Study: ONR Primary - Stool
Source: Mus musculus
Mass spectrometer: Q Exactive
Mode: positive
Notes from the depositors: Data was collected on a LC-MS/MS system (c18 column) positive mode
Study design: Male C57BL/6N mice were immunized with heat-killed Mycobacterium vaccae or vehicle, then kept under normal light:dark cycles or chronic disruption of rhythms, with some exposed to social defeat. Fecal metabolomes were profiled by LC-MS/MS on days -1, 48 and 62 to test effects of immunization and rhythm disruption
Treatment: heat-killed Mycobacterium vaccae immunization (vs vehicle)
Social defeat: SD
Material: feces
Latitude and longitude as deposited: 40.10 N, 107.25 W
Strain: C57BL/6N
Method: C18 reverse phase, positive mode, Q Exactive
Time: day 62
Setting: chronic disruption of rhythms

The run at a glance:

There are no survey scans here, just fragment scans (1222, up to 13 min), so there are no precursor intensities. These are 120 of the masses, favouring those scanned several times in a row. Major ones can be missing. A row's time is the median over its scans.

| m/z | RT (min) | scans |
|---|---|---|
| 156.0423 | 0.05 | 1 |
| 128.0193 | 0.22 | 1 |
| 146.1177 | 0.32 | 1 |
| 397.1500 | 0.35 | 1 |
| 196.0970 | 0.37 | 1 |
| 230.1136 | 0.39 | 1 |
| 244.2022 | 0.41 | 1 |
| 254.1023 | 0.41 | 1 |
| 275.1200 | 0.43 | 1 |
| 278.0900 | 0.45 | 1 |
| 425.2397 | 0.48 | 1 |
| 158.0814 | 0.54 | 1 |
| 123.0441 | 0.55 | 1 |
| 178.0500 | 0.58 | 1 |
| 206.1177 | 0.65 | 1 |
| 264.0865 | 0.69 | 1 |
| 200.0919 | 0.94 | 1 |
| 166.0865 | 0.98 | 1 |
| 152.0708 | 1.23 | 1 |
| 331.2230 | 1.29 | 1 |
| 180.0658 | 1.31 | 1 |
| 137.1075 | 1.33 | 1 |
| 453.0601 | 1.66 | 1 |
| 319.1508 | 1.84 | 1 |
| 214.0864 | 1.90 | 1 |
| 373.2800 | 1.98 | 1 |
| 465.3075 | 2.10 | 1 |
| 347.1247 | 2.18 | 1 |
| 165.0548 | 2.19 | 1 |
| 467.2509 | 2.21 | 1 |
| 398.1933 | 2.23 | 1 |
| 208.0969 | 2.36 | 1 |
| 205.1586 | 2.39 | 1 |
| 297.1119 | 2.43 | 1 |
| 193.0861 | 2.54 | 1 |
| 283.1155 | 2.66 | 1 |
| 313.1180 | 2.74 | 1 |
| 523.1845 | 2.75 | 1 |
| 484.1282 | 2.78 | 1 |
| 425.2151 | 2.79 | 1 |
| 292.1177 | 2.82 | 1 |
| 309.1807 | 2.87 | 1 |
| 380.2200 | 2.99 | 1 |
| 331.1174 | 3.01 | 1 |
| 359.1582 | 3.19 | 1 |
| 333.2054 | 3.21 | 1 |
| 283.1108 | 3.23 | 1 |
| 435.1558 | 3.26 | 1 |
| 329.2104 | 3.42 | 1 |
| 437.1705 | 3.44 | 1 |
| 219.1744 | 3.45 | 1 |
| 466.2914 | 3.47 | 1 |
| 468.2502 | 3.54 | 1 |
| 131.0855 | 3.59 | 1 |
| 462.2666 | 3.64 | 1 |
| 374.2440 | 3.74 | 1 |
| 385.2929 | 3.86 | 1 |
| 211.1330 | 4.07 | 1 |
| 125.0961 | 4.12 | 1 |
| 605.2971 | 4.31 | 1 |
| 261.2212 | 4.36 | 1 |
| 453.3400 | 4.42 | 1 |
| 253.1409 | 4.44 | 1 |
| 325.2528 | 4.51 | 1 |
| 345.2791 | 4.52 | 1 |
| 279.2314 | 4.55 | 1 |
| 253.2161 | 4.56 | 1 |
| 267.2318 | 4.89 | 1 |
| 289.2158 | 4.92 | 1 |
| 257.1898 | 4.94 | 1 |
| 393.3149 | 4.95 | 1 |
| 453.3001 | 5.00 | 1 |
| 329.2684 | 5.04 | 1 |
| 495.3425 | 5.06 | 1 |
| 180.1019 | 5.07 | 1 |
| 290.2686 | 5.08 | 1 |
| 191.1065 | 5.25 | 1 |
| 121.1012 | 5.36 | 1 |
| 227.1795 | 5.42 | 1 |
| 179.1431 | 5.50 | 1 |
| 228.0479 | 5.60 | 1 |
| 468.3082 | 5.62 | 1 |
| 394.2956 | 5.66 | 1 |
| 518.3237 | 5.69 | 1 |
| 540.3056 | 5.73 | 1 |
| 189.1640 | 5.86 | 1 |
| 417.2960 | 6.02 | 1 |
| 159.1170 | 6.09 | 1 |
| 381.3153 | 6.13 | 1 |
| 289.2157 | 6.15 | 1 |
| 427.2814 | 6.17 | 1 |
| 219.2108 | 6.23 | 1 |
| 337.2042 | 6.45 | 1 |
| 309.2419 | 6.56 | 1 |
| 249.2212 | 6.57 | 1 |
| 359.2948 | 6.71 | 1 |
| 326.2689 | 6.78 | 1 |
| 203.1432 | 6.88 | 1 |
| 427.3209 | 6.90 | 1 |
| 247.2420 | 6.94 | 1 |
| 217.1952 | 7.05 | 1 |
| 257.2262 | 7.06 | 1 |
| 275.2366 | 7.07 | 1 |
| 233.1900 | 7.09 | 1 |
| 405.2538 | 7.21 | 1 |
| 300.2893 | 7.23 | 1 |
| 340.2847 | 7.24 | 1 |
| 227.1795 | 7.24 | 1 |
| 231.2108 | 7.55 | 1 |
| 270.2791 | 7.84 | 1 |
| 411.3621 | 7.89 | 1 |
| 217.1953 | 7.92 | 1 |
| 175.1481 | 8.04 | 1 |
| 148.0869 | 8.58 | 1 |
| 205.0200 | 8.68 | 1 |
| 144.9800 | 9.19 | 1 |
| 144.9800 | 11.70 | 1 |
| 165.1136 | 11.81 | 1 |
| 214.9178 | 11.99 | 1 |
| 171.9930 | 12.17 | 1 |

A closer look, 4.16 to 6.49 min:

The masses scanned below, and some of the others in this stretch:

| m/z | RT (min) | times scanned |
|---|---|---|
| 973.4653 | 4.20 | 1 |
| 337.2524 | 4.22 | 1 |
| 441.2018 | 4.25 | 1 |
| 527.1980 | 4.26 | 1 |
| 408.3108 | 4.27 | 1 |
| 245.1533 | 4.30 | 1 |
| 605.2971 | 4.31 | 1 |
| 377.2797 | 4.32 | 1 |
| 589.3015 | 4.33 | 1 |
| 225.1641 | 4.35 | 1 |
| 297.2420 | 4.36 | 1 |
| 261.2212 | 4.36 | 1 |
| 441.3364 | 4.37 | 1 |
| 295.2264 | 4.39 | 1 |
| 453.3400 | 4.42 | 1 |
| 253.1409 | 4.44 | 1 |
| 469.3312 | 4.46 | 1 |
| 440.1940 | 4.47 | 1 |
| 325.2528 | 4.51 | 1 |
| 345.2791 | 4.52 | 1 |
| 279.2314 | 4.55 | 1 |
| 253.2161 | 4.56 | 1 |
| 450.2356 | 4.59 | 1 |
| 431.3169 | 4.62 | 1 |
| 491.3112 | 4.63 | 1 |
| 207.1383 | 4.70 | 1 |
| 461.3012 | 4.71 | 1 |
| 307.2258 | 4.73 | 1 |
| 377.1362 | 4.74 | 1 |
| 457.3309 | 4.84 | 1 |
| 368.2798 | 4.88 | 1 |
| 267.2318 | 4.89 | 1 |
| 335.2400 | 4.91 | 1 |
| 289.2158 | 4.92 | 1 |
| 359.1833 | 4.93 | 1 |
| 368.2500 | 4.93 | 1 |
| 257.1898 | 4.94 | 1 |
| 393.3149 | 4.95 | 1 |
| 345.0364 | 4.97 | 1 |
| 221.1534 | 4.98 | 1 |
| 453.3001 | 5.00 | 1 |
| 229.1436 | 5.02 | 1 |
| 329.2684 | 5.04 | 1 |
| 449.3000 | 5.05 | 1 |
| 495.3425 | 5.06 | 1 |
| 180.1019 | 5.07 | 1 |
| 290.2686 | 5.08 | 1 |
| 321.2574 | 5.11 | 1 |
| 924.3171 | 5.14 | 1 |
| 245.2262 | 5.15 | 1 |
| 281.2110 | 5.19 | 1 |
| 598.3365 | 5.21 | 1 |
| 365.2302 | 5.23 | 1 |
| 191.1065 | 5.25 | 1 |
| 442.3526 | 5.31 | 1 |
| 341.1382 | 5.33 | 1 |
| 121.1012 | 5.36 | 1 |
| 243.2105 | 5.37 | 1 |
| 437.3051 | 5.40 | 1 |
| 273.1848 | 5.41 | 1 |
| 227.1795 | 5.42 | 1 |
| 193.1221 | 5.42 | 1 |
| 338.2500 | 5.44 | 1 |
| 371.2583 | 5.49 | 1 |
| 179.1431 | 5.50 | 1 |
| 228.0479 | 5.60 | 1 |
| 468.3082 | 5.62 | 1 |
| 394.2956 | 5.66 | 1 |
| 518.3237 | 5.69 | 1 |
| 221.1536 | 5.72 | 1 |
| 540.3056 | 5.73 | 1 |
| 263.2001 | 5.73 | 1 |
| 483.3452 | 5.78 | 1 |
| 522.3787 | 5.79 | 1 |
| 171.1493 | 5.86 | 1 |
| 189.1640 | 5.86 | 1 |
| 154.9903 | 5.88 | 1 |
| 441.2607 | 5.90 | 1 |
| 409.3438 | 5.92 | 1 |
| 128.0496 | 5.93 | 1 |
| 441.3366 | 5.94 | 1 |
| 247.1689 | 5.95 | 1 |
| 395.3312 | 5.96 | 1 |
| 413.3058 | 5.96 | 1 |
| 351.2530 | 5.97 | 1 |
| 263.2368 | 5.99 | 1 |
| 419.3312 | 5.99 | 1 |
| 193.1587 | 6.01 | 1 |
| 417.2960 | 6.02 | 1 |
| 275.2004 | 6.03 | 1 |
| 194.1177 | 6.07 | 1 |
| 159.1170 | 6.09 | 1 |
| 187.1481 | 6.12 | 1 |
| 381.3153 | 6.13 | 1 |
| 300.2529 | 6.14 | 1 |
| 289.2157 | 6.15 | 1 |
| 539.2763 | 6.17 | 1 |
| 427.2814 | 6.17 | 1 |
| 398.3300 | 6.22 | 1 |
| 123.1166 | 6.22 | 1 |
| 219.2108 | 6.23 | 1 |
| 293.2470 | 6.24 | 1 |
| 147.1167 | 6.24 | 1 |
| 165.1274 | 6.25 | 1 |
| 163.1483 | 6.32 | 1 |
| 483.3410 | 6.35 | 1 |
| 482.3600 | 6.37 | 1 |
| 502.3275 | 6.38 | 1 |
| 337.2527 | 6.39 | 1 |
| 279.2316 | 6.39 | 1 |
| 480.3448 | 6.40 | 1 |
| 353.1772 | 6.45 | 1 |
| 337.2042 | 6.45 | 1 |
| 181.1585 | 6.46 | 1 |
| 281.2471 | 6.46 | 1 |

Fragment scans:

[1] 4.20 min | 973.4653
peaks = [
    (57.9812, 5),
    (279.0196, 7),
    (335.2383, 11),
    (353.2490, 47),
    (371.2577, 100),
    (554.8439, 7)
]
Likely formula C24H38O8S ([2M+H]+, ion C48H77O16S2+). (p = 0.84). Likely class: Steroids and steroid derivatives. Another ion of the same compound would help confirm this.
Peaks:
m/z 335.2383 C24H31O+
m/z 353.2490 C24H33O2+
m/z 371.2577 C24H35O3+

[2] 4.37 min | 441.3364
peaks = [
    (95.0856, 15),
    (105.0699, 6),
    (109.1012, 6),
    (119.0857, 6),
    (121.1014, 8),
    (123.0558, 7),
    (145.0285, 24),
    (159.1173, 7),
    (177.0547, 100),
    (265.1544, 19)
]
Composition C29H45O3+; not identified further. A better scan would help confirm this. (p = 0.96).
Peaks:
m/z 95.0856 C7H11+
m/z 105.0699 C8H9+
m/z 109.1012 C8H13+
m/z 119.0857 C9H11+
m/z 121.1014 C9H13+
m/z 145.0285 C9H5O2+
m/z 159.1173 C12H15+
m/z 177.0547 C10H9O3+

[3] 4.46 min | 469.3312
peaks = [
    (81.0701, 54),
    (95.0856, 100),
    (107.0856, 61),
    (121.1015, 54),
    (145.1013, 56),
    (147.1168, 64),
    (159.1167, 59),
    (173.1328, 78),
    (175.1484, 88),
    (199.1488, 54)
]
By mass alone: 173.1328 C13H17+, 159.1167 C12H15+, 147.1168 C11H15+, 145.1013 C11H13+, 121.1015 C9H13+, 107.0856 C8H11+, 95.0856 C7H11+, 81.0701 C6H9+. No formula scored well. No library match.

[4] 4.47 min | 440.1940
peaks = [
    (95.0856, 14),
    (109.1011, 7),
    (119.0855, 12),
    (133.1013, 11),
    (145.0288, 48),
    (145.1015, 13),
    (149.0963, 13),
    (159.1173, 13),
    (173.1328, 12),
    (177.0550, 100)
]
By mass alone: 173.1328 C13H17+, 159.1173 C12H15+, 149.0963 C10H13O+, 145.1015 C11H13+, 133.1013 C10H13+, 119.0855 C9H11+, 109.1011 C8H13+, 95.0856 C7H11+. No formula scored well. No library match.

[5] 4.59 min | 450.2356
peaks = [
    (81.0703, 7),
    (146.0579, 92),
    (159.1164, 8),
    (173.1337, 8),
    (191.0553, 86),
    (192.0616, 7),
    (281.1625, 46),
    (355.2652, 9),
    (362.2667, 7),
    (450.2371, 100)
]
By mass alone: 159.1164 C12H15+, 81.0703 C6H9+. No formula scored well. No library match.

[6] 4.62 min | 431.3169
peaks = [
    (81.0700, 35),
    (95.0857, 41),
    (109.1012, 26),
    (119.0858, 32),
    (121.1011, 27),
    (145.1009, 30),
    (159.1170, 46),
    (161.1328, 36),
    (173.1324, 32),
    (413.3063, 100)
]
Likely CC(CCCC(CO)C(=O)O)C1CCC2C3C(O)CC4CC(O)CCC4(C)C3CC(O)C12C or a close isomer (C27H46O6, [M+H-2H2O]+). (p = 0.87). Likely class: Steroids and steroid derivatives.
Peaks:
m/z 81.0700 C6H9+
m/z 95.0857 C7H11+
m/z 109.1012 C8H13+
m/z 119.0858 C9H11+
m/z 121.1011 C9H13+
m/z 145.1009 C11H13+
m/z 159.1170 C12H15+
m/z 161.1328 C12H17+
m/z 173.1324 C13H17+
m/z 413.3063 C27H41O3+ (loss of H2O)
Chance of each structure for C27H46O6 [M+H-2H2O]+:
CC(CCCC(CO)C(=O)O)C1CCC2C3C(O)CC4CC(O)CCC4(C)C3CC(O)C12C: 31%
CC(CCC(O)C(C)C(=O)O)C1CCC2C3C(O)CC4CC(O)CCC4(C)C3CC(O)C12C: 7%
CC(CC(O)CC(C)C1CCC2C3C(O)CC4CC(O)CCC4(C)C3CC(O)C12C)C(=O)O: 4%
other: 58%

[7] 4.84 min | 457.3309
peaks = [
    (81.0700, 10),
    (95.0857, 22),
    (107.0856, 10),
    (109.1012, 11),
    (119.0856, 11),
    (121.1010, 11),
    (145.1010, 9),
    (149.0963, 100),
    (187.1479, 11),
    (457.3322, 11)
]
Composition C29H45O4+; not identified further. A better scan would help confirm this. (p = 0.97).
Peaks:
m/z 81.0700 C6H9+
m/z 95.0857 C7H11+
m/z 107.0856 C8H11+
m/z 109.1012 C8H13+
m/z 119.0856 C9H11+
m/z 121.1010 C9H13+
m/z 145.1010 C11H13+
m/z 149.0963 C10H13O+
m/z 187.1479 C14H19+
m/z 457.3322 C29H45O4+ precursor

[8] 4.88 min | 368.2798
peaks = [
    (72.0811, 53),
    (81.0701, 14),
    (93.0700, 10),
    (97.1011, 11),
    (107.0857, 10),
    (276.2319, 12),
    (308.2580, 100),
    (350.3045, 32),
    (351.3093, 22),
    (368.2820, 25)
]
Tentative composition C21H38NO4+. (p = 0.83).
Peaks:
m/z 72.0811 C4H10N+
m/z 81.0701 C6H9+
m/z 93.0700 C7H9+
m/z 97.1011 C7H13+
m/z 107.0857 C8H11+
m/z 276.2319 C18H30NO+ (loss of C3H8O3)
m/z 308.2580 C19H34NO2+ (loss of C2H4O2)
m/z 368.2820 C21H38NO4+ precursor

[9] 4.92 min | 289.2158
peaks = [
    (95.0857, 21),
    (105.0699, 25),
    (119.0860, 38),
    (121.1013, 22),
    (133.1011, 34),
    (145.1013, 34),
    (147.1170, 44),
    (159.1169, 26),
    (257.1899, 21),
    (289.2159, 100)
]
Neutral losses: CH4O to 257.1899. By mass alone: 159.1169 C12H15+, 147.1170 C11H15+, 145.1013 C11H13+, 133.1011 C10H13+, 121.1013 C9H13+, 119.0860 C9H11+, 105.0699 C8H9+, 95.0857 C7H11+. No formula scored well. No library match.

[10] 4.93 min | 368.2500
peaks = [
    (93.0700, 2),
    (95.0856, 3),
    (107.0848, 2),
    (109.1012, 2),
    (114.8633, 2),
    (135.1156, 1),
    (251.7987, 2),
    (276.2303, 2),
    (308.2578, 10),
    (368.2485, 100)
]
By mass alone: 109.1012 C8H13+, 95.0856 C7H11+, 93.0700 C7H9+. No formula scored well. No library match.

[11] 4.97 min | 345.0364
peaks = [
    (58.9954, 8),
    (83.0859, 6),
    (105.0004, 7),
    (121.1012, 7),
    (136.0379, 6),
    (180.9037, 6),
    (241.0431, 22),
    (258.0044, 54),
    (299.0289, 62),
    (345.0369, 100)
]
Likely formula C16H12N2O3S2 ([M+H]+, ion C16H13N2O3S2+). (p = 0.95).
Peaks:
m/z 58.9954 C2H3S+
m/z 105.0004 C3H5O2S+
m/z 241.0431 C13H9N2OS+
m/z 258.0044 C13H8NOS2+ (loss of C3H5NO2)
m/z 345.0369 C16H13N2O3S2+ precursor
Chance of each structure for C16H12N2O3S2 [M+H]+:
O=C(O)C1CSC(C2=NC3=CC(C=c4cc(O)ccc4=C3)S2)=N1: 12%
COc1ccc2c(ccc3nc(C4=NC(C(=O)O)CS4)sc32)c1 (in silico): 10%
O=C(O)C1CSC(c2cc(O)c3c(c2)Sc2ccccc2N3)=N1 (in silico): 3%
other: 75%

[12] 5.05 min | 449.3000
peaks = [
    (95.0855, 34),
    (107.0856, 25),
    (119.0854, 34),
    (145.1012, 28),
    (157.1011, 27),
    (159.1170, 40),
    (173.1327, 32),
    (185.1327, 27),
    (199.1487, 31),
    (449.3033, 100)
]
Tentative composition C28H42NaO3+. Another ion of the same compound would help confirm this. (p = 0.71).
Peaks:
m/z 95.0855 C7H11+
m/z 107.0856 C8H11+
m/z 119.0854 C9H11+
m/z 145.1012 C11H13+
m/z 157.1011 C12H13+
m/z 159.1170 C12H15+
m/z 173.1327 C13H17+
m/z 185.1327 C14H17+
m/z 199.1487 C15H19+
m/z 449.3033 C28H42NaO3+ precursor

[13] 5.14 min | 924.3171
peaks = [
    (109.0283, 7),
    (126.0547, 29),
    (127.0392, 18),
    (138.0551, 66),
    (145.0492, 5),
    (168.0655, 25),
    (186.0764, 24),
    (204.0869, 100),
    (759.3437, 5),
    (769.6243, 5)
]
Tentative composition C35H58NO27+. (p = 0.59).
Peaks:
m/z 109.0283 C6H5O2+
m/z 126.0547 C6H8NO2+
m/z 127.0392 C6H7O3+
m/z 138.0551 C7H8NO2+
m/z 145.0492 C6H9O4+
m/z 168.0655 C8H10NO3+
m/z 186.0764 C8H12NO4+
m/z 204.0869 C8H14NO5+

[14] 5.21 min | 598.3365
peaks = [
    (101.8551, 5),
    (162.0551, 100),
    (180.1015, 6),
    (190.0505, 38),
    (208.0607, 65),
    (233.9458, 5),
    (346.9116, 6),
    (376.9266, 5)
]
Candidate ion formulas, none certain: C34H48NO8+ 0.59; C27H53NO11P+ 0.11. Under C34H48NO8+: assigned ions: 208.0607 C10H10NO4+, 190.0505 C10H8NO3+, 180.1015 C10H14NO2+, 162.0551 C9H8NO2+. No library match.

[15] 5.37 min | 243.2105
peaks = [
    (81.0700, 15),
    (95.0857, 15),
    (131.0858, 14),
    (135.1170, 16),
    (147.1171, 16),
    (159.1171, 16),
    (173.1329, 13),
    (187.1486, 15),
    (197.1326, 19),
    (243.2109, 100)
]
Tentative composition C18H27+. (p = 0.78).
Peaks:
m/z 81.0700 C6H9+
m/z 95.0857 C7H11+
m/z 131.0858 C10H11+
m/z 135.1170 C10H15+
m/z 147.1171 C11H15+ (loss of C7H12)
m/z 159.1171 C12H15+ (loss of C6H12)
m/z 173.1329 C13H17+ (loss of C5H10)
m/z 187.1486 C14H19+ (loss of C4H8)
m/z 243.2109 C18H27+ precursor

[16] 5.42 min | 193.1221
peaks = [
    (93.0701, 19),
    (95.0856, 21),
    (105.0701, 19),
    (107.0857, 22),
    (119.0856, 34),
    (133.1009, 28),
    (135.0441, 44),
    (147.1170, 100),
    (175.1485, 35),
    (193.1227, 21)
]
[M+H-H2O]+ of C12H18O3; a weak lead is Jasmonic acid, CCC=CCC1C(=O)CCC1CC(=O)O or something close to it. (p = 0.62).
Peaks:
m/z 93.0701 C7H9+
m/z 95.0856 C7H11+ (loss of C5H6O2)
m/z 105.0701 C8H9+ (loss of C4H8O2)
m/z 107.0857 C8H11+ (loss of C4H6O2)
m/z 119.0856 C9H11+ (loss of C3H6O2)
m/z 133.1009 C10H13+ (loss of C2H4O2)
m/z 135.0441 C8H7O2+ (loss of C4H10)
m/z 147.1170 C11H15+ (loss of CH2O2)
m/z 193.1227 C12H17O2+ precursor
Chance of each structure for C12H18O3 [M+H-H2O]+:
Jasmonic acid, CCC=CCC1C(=O)CCC1CC(=O)O: 13%
other: 87%

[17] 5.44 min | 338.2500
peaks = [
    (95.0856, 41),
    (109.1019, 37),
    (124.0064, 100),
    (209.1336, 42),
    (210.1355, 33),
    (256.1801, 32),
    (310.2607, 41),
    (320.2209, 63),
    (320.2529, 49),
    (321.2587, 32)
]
By mass alone: 109.1019 C8H13+, 95.0856 C7H11+. No formula scored well. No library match.

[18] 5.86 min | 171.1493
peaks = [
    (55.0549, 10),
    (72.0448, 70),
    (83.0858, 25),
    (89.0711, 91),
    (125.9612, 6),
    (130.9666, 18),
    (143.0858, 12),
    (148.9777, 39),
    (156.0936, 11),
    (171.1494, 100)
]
[M+H]+ of C9H18N2O; best candidate, uncertain: 3-Cyclohexyl-1,1-dimethylurea, CN(C)C(=O)NC1CCCCC1. (p = 0.55).
Peaks:
m/z 55.0549 C4H7+
m/z 72.0448 C3H6NO+ (loss of C6H13N)
m/z 83.0858 C6H11+ (loss of C3H8N2O)
m/z 89.0711 C3H9N2O+ (loss of C6H10)
m/z 171.1494 C9H19N2O+ precursor
Chance of each structure for C9H18N2O [M+H]+:
3-Cyclohexyl-1,1-dimethylurea, CN(C)C(=O)NC1CCCCC1: 55%
other: 45%

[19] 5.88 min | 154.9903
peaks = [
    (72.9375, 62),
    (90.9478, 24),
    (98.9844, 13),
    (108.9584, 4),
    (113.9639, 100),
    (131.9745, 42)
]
Reads as inorganic or metal-containing ion. (p = 0.80)

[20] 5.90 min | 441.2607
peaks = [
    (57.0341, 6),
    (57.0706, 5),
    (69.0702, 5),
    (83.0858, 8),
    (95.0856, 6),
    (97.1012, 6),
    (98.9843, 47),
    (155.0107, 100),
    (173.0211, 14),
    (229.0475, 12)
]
Tentatively the lipid LPG O-14:1 (C20H41O8P, [M+H]+). (p = 0.64).
Peaks:
m/z 57.0341 C3H5O+
m/z 57.0706 C4H9+
m/z 69.0702 C5H9+
m/z 83.0858 C6H11+
m/z 95.0856 C7H11+
m/z 97.1012 C7H13+
m/z 98.9843 H4O4P+
m/z 155.0107 C3H8O5P+
m/z 173.0211 C3H10O6P+
m/z 229.0475 C6H14O7P+

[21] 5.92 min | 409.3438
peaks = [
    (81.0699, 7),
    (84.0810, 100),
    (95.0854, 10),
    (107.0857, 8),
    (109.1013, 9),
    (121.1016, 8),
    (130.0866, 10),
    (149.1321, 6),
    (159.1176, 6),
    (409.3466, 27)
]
Tentative composition C24H45N2O3+. A better scan would help confirm this. (p = 0.73).
Peaks:
m/z 81.0699 C6H9+
m/z 84.0810 C5H10N+
m/z 95.0854 C7H11+
m/z 107.0857 C8H11+
m/z 109.1013 C8H13+
m/z 121.1016 C9H13+
m/z 130.0866 C6H12NO2+
m/z 149.1321 C11H17+
m/z 159.1176 C12H15+
m/z 409.3466 C24H45N2O3+ precursor

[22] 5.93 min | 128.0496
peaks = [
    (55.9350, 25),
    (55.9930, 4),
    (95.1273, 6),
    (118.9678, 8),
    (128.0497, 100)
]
Tentative composition C9H6N+. Another ion of the same compound would help confirm this.

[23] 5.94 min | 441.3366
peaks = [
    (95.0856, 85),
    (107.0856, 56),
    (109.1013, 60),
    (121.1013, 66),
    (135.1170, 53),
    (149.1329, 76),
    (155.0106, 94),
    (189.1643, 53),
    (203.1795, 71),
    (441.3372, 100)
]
Composition C29H45O3+; not identified further. (p = 0.99).
Peaks:
m/z 95.0856 C7H11+
m/z 107.0856 C8H11+
m/z 109.1013 C8H13+
m/z 121.1013 C9H13+
m/z 135.1170 C10H15+
m/z 149.1329 C11H17+
m/z 189.1643 C14H21+
m/z 203.1795 C15H23+
m/z 441.3372 C29H45O3+ precursor

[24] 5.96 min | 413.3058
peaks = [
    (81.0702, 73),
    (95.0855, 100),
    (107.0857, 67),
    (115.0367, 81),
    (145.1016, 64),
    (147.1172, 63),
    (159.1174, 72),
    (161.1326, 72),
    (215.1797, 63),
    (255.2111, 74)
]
By mass alone: 161.1326 C12H17+, 159.1174 C12H15+, 147.1172 C11H15+, 145.1016 C11H13+, 107.0857 C8H11+, 95.0855 C7H11+, 81.0702 C6H9+. No formula scored well. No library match.

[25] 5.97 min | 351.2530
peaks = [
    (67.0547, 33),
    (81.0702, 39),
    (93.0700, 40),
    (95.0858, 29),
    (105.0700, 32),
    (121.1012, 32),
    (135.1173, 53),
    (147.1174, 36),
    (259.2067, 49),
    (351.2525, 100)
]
Tentatively the lipid MG 18:4 (C21H34O4, [M+H]+). (p = 0.67).
Peaks:
m/z 67.0547 C5H7+
m/z 81.0702 C6H9+
m/z 93.0700 C7H9+
m/z 95.0858 C7H11+
m/z 105.0700 C8H9+
m/z 121.1012 C9H13+
m/z 135.1173 C10H15+
m/z 147.1174 C11H15+
m/z 259.2067 C18H27O+ (loss of C3H8O3)
m/z 351.2525 C21H35O4+ precursor

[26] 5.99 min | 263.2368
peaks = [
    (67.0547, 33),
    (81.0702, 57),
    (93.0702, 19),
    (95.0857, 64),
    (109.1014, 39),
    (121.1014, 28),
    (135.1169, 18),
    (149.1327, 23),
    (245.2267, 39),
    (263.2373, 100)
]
Composition C18H31O+; not identified further. (p = 1.00).
Peaks:
m/z 67.0547 C5H7+
m/z 81.0702 C6H9+
m/z 93.0702 C7H9+
m/z 95.0857 C7H11+
m/z 109.1014 C8H13+
m/z 121.1014 C9H13+
m/z 135.1169 C10H15+
m/z 149.1327 C11H17+
m/z 245.2267 C18H29+ (loss of H2O)
m/z 263.2373 C18H31O+ precursor

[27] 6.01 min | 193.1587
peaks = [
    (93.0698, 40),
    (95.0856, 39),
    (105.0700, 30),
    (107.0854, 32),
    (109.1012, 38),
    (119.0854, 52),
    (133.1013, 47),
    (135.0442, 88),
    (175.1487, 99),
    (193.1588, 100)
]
Likely formula C13H20O ([M+H]+, ion C13H21O+). (p = 0.80).
Peaks:
m/z 93.0698 C7H9+
m/z 95.0856 C7H11+ (loss of C6H10O)
m/z 105.0700 C8H9+ (loss of C5H12O)
m/z 107.0854 C8H11+ (loss of C5H10O)
m/z 109.1012 C8H13+ (loss of C5H8O)
m/z 119.0854 C9H11+ (loss of C4H10O)
m/z 133.1013 C10H13+ (loss of C3H8O)
m/z 175.1487 C13H19+ (loss of H2O)
m/z 193.1588 C13H21O+ precursor

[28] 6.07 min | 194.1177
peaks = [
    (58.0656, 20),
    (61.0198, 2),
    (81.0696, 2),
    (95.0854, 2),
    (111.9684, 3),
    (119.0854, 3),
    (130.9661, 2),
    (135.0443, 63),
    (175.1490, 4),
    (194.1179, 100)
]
[M]+ of C11H16NO2; best candidate, uncertain: (4-carboxyphenyl)methyl-trimethylazanium, C[N+](C)(C)Cc1ccc(C(=O)O)cc1. (p = 0.57).
Peaks:
m/z 58.0656 C3H8N+
m/z 119.0854 C9H11+ (loss of C2H5NO2)
m/z 135.0443 C8H7O2+ (loss of C3H9N)
m/z 194.1179 C11H16NO2+ precursor
Chance of each structure for C11H16NO2 [M]+:
(4-carboxyphenyl)methyl-trimethylazanium, C[N+](C)(C)Cc1ccc(C(=O)O)cc1: 57%
(3-carboxyphenyl)methyl-trimethylazanium, C[N+](C)(C)Cc1cccc(C(=O)O)c1: 6%
other: 37%

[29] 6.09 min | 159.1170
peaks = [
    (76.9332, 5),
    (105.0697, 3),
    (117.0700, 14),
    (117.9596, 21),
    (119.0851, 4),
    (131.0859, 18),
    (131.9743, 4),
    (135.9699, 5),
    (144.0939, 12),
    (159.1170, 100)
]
Composition C12H15+; not identified further. (p = 1.00).
Peaks:
m/z 105.0697 C8H9+ (loss of C4H6)
m/z 117.0700 C9H9+ (loss of C3H6)
m/z 119.0851 C9H11+ (loss of C3H4)
m/z 131.0859 C10H11+ (loss of C2H4)
m/z 144.0939 C11H12+•
m/z 159.1170 C12H15+ precursor

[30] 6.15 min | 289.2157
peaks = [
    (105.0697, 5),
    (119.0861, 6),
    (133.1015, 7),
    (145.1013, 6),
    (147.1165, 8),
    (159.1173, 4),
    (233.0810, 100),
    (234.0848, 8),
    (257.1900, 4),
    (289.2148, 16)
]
Tentative composition C19H29O2+. A better scan would help confirm this. Much of the strong signal is not assigned to this ion.

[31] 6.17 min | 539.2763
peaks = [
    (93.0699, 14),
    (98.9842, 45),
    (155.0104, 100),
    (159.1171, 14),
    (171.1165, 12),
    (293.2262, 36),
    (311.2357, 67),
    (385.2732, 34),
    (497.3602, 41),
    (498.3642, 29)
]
Tentatively the lipid LPG 22:6 (C28H45O9P, [M+H-H2O]+). (p = 0.58).
Peaks:
m/z 93.0699 C7H9+
m/z 98.9842 H4O4P+
m/z 155.0104 C3H8O5P+
m/z 159.1171 C12H15+
m/z 171.1165 C13H15+
m/z 293.2262 C22H29+
m/z 311.2357 C15H36O4P+

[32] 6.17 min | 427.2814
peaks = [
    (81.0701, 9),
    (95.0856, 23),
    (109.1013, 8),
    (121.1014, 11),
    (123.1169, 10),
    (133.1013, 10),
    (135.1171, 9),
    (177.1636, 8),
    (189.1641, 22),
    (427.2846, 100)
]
Tentative composition C25H40NaO4+. (p = 0.50).
Peaks:
m/z 81.0701 C6H9+
m/z 95.0856 C7H11+
m/z 109.1013 C8H13+
m/z 121.1014 C9H13+
m/z 123.1169 C9H15+
m/z 133.1013 C10H13+
m/z 135.1171 C10H15+
m/z 177.1636 C13H21+
m/z 189.1641 C14H21+
m/z 427.2846 C25H40NaO4+ precursor

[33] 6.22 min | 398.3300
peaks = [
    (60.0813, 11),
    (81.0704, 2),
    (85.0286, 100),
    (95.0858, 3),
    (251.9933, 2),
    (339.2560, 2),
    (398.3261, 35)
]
By mass alone: 85.0286 C4H5O2+, 60.0813 C3H10N+. Commonly read as 85.0286 (the acylcarnitine marker), though other structures fit. No formula scored well. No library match.

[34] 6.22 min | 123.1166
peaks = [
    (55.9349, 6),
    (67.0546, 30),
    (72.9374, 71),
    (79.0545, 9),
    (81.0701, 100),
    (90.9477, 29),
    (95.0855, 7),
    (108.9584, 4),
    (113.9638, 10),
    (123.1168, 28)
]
Composition C9H15+; not identified further. A better scan would help confirm this. (p = 0.98).
Peaks:
m/z 67.0546 C5H7+ (loss of C4H8)
m/z 79.0545 C6H7+ (loss of C3H8)
m/z 81.0701 C6H9+ (loss of C3H6)
m/z 95.0855 C7H11+ (loss of C2H4)
m/z 123.1168 C9H15+ precursor

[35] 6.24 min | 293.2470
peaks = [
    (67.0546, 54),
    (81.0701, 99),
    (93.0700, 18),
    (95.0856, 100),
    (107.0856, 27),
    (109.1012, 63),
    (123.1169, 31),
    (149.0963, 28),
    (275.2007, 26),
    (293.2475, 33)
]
Tentatively the lipid FA 18:3 methyl ester (C19H32O2, [M+H]+). (p = 0.83).
Peaks:
m/z 67.0546 C5H7+
m/z 81.0701 C6H9+
m/z 93.0700 C7H9+
m/z 95.0856 C7H11+
m/z 107.0856 C8H11+
m/z 109.1012 C8H13+
m/z 123.1169 C9H15+
m/z 149.0963 C10H13O+
m/z 293.2475 C19H33O2+ precursor

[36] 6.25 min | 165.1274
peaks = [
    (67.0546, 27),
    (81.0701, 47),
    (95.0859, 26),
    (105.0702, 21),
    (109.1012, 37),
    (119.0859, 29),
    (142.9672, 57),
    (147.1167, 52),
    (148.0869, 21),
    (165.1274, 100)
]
Composition C11H17O+; not identified further. (p = 1.00).
Peaks:
m/z 67.0546 C5H7+ (loss of C6H10O)
m/z 81.0701 C6H9+ (loss of C5H8O)
m/z 95.0859 C7H11+ (loss of C4H6O)
m/z 105.0702 C8H9+ (loss of C3H8O)
m/z 109.1012 C8H13+ (loss of C3H4O)
m/z 119.0859 C9H11+ (loss of C2H6O)
m/z 147.1167 C11H15+ (loss of H2O)
m/z 165.1274 C11H17O+ precursor

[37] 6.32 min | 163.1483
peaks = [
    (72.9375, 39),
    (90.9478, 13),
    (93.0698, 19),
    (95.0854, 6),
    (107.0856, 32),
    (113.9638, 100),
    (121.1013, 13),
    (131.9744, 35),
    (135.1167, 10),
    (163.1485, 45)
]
Composition C12H19+; not identified further. A better scan would help confirm this. Much of the strong signal is not assigned to this ion.

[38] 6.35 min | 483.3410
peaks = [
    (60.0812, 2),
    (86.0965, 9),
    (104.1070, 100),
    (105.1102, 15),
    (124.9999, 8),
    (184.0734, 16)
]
Tentative composition C26H47N2O6+. A better scan would help confirm this. (p = 0.66).
Peaks:
m/z 86.0965 C5H12N+
m/z 104.1070 C5H14NO+
Chance of each structure for C26H46N2O6 [M+H]+:
COCCCOc1cc(COCC(N)C(O)CC(C(=O)NC(CO)C(C)C)C(C)C)ccc1C: 11%
other: 89%

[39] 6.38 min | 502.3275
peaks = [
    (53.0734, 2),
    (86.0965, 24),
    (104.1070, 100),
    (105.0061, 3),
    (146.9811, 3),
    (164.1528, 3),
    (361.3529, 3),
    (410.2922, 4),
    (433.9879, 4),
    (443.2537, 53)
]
Likely formula C24H50NO6P ([M+Na]+, ion C24H50NNaO6P+). (p = 0.99).
Peaks:
m/z 86.0965 C5H12N+
m/z 104.1070 C5H14NO+
m/z 443.2537 C21H41NaO6P+ (loss of C3H9N)

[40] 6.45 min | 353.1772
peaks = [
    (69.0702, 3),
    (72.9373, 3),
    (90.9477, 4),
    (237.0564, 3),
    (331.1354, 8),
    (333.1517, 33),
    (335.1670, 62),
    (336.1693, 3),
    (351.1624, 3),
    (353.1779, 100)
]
Likely formula C20H21FN4O ([M+H]+, ion C20H22FN4O+). A better scan would help confirm this. (p = 0.72).
Peaks:
m/z 69.0702 C5H9+
m/z 237.0564 C13H6FN4+
m/z 335.1670 C20H20FN4+ (loss of H2O)
m/z 353.1779 C20H22FN4O+ precursor

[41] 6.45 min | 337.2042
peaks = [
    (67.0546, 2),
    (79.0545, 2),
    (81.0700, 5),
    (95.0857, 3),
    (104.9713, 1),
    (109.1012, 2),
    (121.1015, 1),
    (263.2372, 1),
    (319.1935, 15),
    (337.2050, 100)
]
Neutral losses: H2O to 319.1935. Candidate ion formulas, none certain: C19H30ClN2O+ 0.56. The first would be C19H29ClN2O as [M+H]+. Under C19H30ClN2O+: assigned ions: 319.1935 C19H28ClN2+, 121.1015 C9H13+, 109.1012 C8H13+, 95.0857 C7H11+, 81.0700 C6H9+, 79.0545 C6H7+, 67.0546 C5H7+. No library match.

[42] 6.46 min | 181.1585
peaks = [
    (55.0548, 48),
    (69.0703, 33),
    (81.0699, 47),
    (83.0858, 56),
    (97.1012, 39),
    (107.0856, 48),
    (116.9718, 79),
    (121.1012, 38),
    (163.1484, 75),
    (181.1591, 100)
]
Composition C12H21O+; not identified further. (p = 1.00).
Peaks:
m/z 55.0548 C4H7+
m/z 69.0703 C5H9+
m/z 81.0699 C6H9+
m/z 83.0858 C6H11+ (loss of C6H10O)
m/z 97.1012 C7H13+ (loss of C5H8O)
m/z 107.0856 C8H11+ (loss of C4H10O)
m/z 121.1012 C9H13+ (loss of C3H8O)
m/z 163.1484 C12H19+ (loss of H2O)
m/z 181.1591 C12H21O+ precursor

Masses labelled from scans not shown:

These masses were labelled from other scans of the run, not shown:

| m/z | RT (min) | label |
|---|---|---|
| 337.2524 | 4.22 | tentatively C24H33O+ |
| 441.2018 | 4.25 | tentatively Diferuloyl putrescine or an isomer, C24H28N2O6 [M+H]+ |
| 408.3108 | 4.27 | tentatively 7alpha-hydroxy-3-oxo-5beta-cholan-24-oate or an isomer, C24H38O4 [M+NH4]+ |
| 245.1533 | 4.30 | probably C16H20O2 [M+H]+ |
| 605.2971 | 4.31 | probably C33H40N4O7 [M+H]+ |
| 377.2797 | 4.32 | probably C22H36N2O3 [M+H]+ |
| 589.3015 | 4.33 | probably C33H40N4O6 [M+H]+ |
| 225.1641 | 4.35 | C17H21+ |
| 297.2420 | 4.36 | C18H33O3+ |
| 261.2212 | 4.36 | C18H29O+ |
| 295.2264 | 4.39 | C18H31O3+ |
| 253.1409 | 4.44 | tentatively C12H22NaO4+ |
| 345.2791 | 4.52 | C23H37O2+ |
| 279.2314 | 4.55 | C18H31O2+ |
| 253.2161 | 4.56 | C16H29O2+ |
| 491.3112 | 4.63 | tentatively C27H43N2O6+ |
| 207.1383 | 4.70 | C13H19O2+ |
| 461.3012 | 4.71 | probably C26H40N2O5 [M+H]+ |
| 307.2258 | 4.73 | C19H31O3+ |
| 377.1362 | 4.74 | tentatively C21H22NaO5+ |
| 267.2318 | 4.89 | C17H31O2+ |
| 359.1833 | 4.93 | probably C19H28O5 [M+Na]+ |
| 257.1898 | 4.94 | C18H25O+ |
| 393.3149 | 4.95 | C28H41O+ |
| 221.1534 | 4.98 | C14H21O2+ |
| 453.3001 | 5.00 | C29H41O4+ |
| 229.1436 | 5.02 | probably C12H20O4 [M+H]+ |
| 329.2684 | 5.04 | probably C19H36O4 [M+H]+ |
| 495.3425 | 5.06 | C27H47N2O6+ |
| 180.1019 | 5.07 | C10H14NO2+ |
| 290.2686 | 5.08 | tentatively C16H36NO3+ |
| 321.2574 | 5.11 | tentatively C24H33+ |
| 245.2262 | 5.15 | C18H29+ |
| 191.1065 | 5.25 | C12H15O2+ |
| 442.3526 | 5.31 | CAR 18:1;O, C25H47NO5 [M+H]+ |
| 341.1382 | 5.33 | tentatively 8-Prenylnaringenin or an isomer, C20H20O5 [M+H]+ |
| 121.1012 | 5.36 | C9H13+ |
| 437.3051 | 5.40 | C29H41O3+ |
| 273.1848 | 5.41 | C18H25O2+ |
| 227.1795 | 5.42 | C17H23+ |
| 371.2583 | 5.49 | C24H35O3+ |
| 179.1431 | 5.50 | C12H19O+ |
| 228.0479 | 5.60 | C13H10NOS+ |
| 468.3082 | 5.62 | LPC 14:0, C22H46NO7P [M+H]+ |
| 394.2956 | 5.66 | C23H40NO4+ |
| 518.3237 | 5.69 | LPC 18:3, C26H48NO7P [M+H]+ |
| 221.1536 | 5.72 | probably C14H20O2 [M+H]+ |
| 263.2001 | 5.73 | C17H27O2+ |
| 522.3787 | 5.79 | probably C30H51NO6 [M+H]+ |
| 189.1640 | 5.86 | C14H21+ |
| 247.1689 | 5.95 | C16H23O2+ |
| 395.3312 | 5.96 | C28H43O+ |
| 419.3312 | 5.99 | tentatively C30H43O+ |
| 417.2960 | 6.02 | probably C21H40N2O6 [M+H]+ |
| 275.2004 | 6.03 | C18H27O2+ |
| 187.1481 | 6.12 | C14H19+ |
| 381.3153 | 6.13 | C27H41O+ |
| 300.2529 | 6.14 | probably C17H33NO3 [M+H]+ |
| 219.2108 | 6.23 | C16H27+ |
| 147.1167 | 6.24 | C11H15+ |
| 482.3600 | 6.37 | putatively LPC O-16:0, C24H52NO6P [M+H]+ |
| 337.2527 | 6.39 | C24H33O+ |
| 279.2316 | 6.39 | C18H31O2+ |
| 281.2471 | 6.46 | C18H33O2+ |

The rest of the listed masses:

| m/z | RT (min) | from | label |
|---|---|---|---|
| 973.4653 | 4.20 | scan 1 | probably C24H38O8S [2M+H]+ |
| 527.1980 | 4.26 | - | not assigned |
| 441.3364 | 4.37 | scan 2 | probably C29H45O3+ |
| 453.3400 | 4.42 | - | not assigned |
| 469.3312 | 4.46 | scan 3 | not assigned |
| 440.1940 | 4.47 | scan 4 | not assigned |
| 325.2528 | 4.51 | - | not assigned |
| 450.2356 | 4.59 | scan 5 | not assigned |
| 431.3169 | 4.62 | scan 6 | likely CC(CCCC(CO)C(=O)O)C1CCC2C3C(O)CC4CC(O)CCC4(C)C3CC(O)C12C or an isomer, C27H46O6 [M+H-2H2O]+ |
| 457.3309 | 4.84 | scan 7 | probably C29H45O4+ |
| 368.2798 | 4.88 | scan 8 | tentatively C21H38NO4+ |
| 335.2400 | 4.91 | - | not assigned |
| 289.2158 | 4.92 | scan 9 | not assigned |
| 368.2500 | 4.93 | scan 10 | not assigned |
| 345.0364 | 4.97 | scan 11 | probably C16H12N2O3S2 [M+H]+ |
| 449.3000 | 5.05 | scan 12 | tentatively C28H42NaO3+ |
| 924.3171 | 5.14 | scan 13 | tentatively C35H58NO27+ |
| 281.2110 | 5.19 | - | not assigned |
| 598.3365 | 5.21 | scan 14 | not assigned |
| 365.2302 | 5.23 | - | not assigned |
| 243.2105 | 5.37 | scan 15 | tentatively C18H27+ |
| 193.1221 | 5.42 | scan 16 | tentatively Jasmonic acid or an isomer, C12H18O3 [M+H-H2O]+ |
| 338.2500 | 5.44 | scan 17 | not assigned |
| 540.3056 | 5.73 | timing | probably [M+Na]+ of the molecule that gives 518.3237 (LPC 18:3) |
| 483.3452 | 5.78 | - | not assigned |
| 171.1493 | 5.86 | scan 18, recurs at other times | tentatively 3-Cyclohexyl-1,1-dimethylurea, C9H18N2O [M+H]+ (perhaps background, or a peak's tail) |
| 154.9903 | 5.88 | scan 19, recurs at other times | probably an inorganic or metal-containing ion (perhaps background, or a peak's tail) |
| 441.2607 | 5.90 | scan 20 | tentatively LPG O-14:1, C20H41O8P [M+H]+ |
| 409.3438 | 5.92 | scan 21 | tentatively C24H45N2O3+ |
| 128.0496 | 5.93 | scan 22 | tentatively C9H6N+ |
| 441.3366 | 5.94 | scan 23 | C29H45O3+ |
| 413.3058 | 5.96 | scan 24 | not assigned |
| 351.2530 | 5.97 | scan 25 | tentatively MG 18:4, C21H34O4 [M+H]+ |
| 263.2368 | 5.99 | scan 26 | C18H31O+ |
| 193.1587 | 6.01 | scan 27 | probably C13H20O [M+H]+ |
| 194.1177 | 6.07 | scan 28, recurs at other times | tentatively (4-carboxyphenyl)methyl-trimethylazanium, C11H16NO2 [M]+, usually a lab contaminant (perhaps background, or a peak's tail) |
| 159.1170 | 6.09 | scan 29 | C12H15+ |
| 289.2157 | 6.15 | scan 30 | tentatively C19H29O2+ (the spectrum may be mixed) |
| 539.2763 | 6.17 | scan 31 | tentatively LPG 22:6, C28H45O9P [M+H-H2O]+ |
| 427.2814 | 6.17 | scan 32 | tentatively C25H40NaO4+ |
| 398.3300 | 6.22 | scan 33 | not assigned |
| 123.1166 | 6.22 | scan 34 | probably C9H15+ |
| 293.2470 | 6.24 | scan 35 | tentatively FA 18:3 methyl ester, C19H32O2 [M+H]+ |
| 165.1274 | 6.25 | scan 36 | C11H17O+ |
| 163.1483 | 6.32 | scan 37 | probably C12H19+ (the spectrum may be mixed) |
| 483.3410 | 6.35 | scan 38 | tentatively C26H47N2O6+ |
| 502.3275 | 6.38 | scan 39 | probably C24H50NO6P [M+Na]+ |
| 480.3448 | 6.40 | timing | probably [M+H]+ of the molecule that gives 502.3275 (C24H50NO6P) |
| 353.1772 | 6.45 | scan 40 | probably C20H21FN4O [M+H]+ |
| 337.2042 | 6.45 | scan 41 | not assigned |
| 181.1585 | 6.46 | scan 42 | C12H21O+ |

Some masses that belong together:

- At 5.69 min, 2 masses probably come from one molecule, LPC 18:3 (C26H48NO7P): 518.3237 [M+H]+ and 540.3056 [M+Na]+.
- At 6.38 min, 2 masses probably come from one molecule, C24H50NO6P: 502.3275 [M+Na]+ and 480.3448 [M+H]+.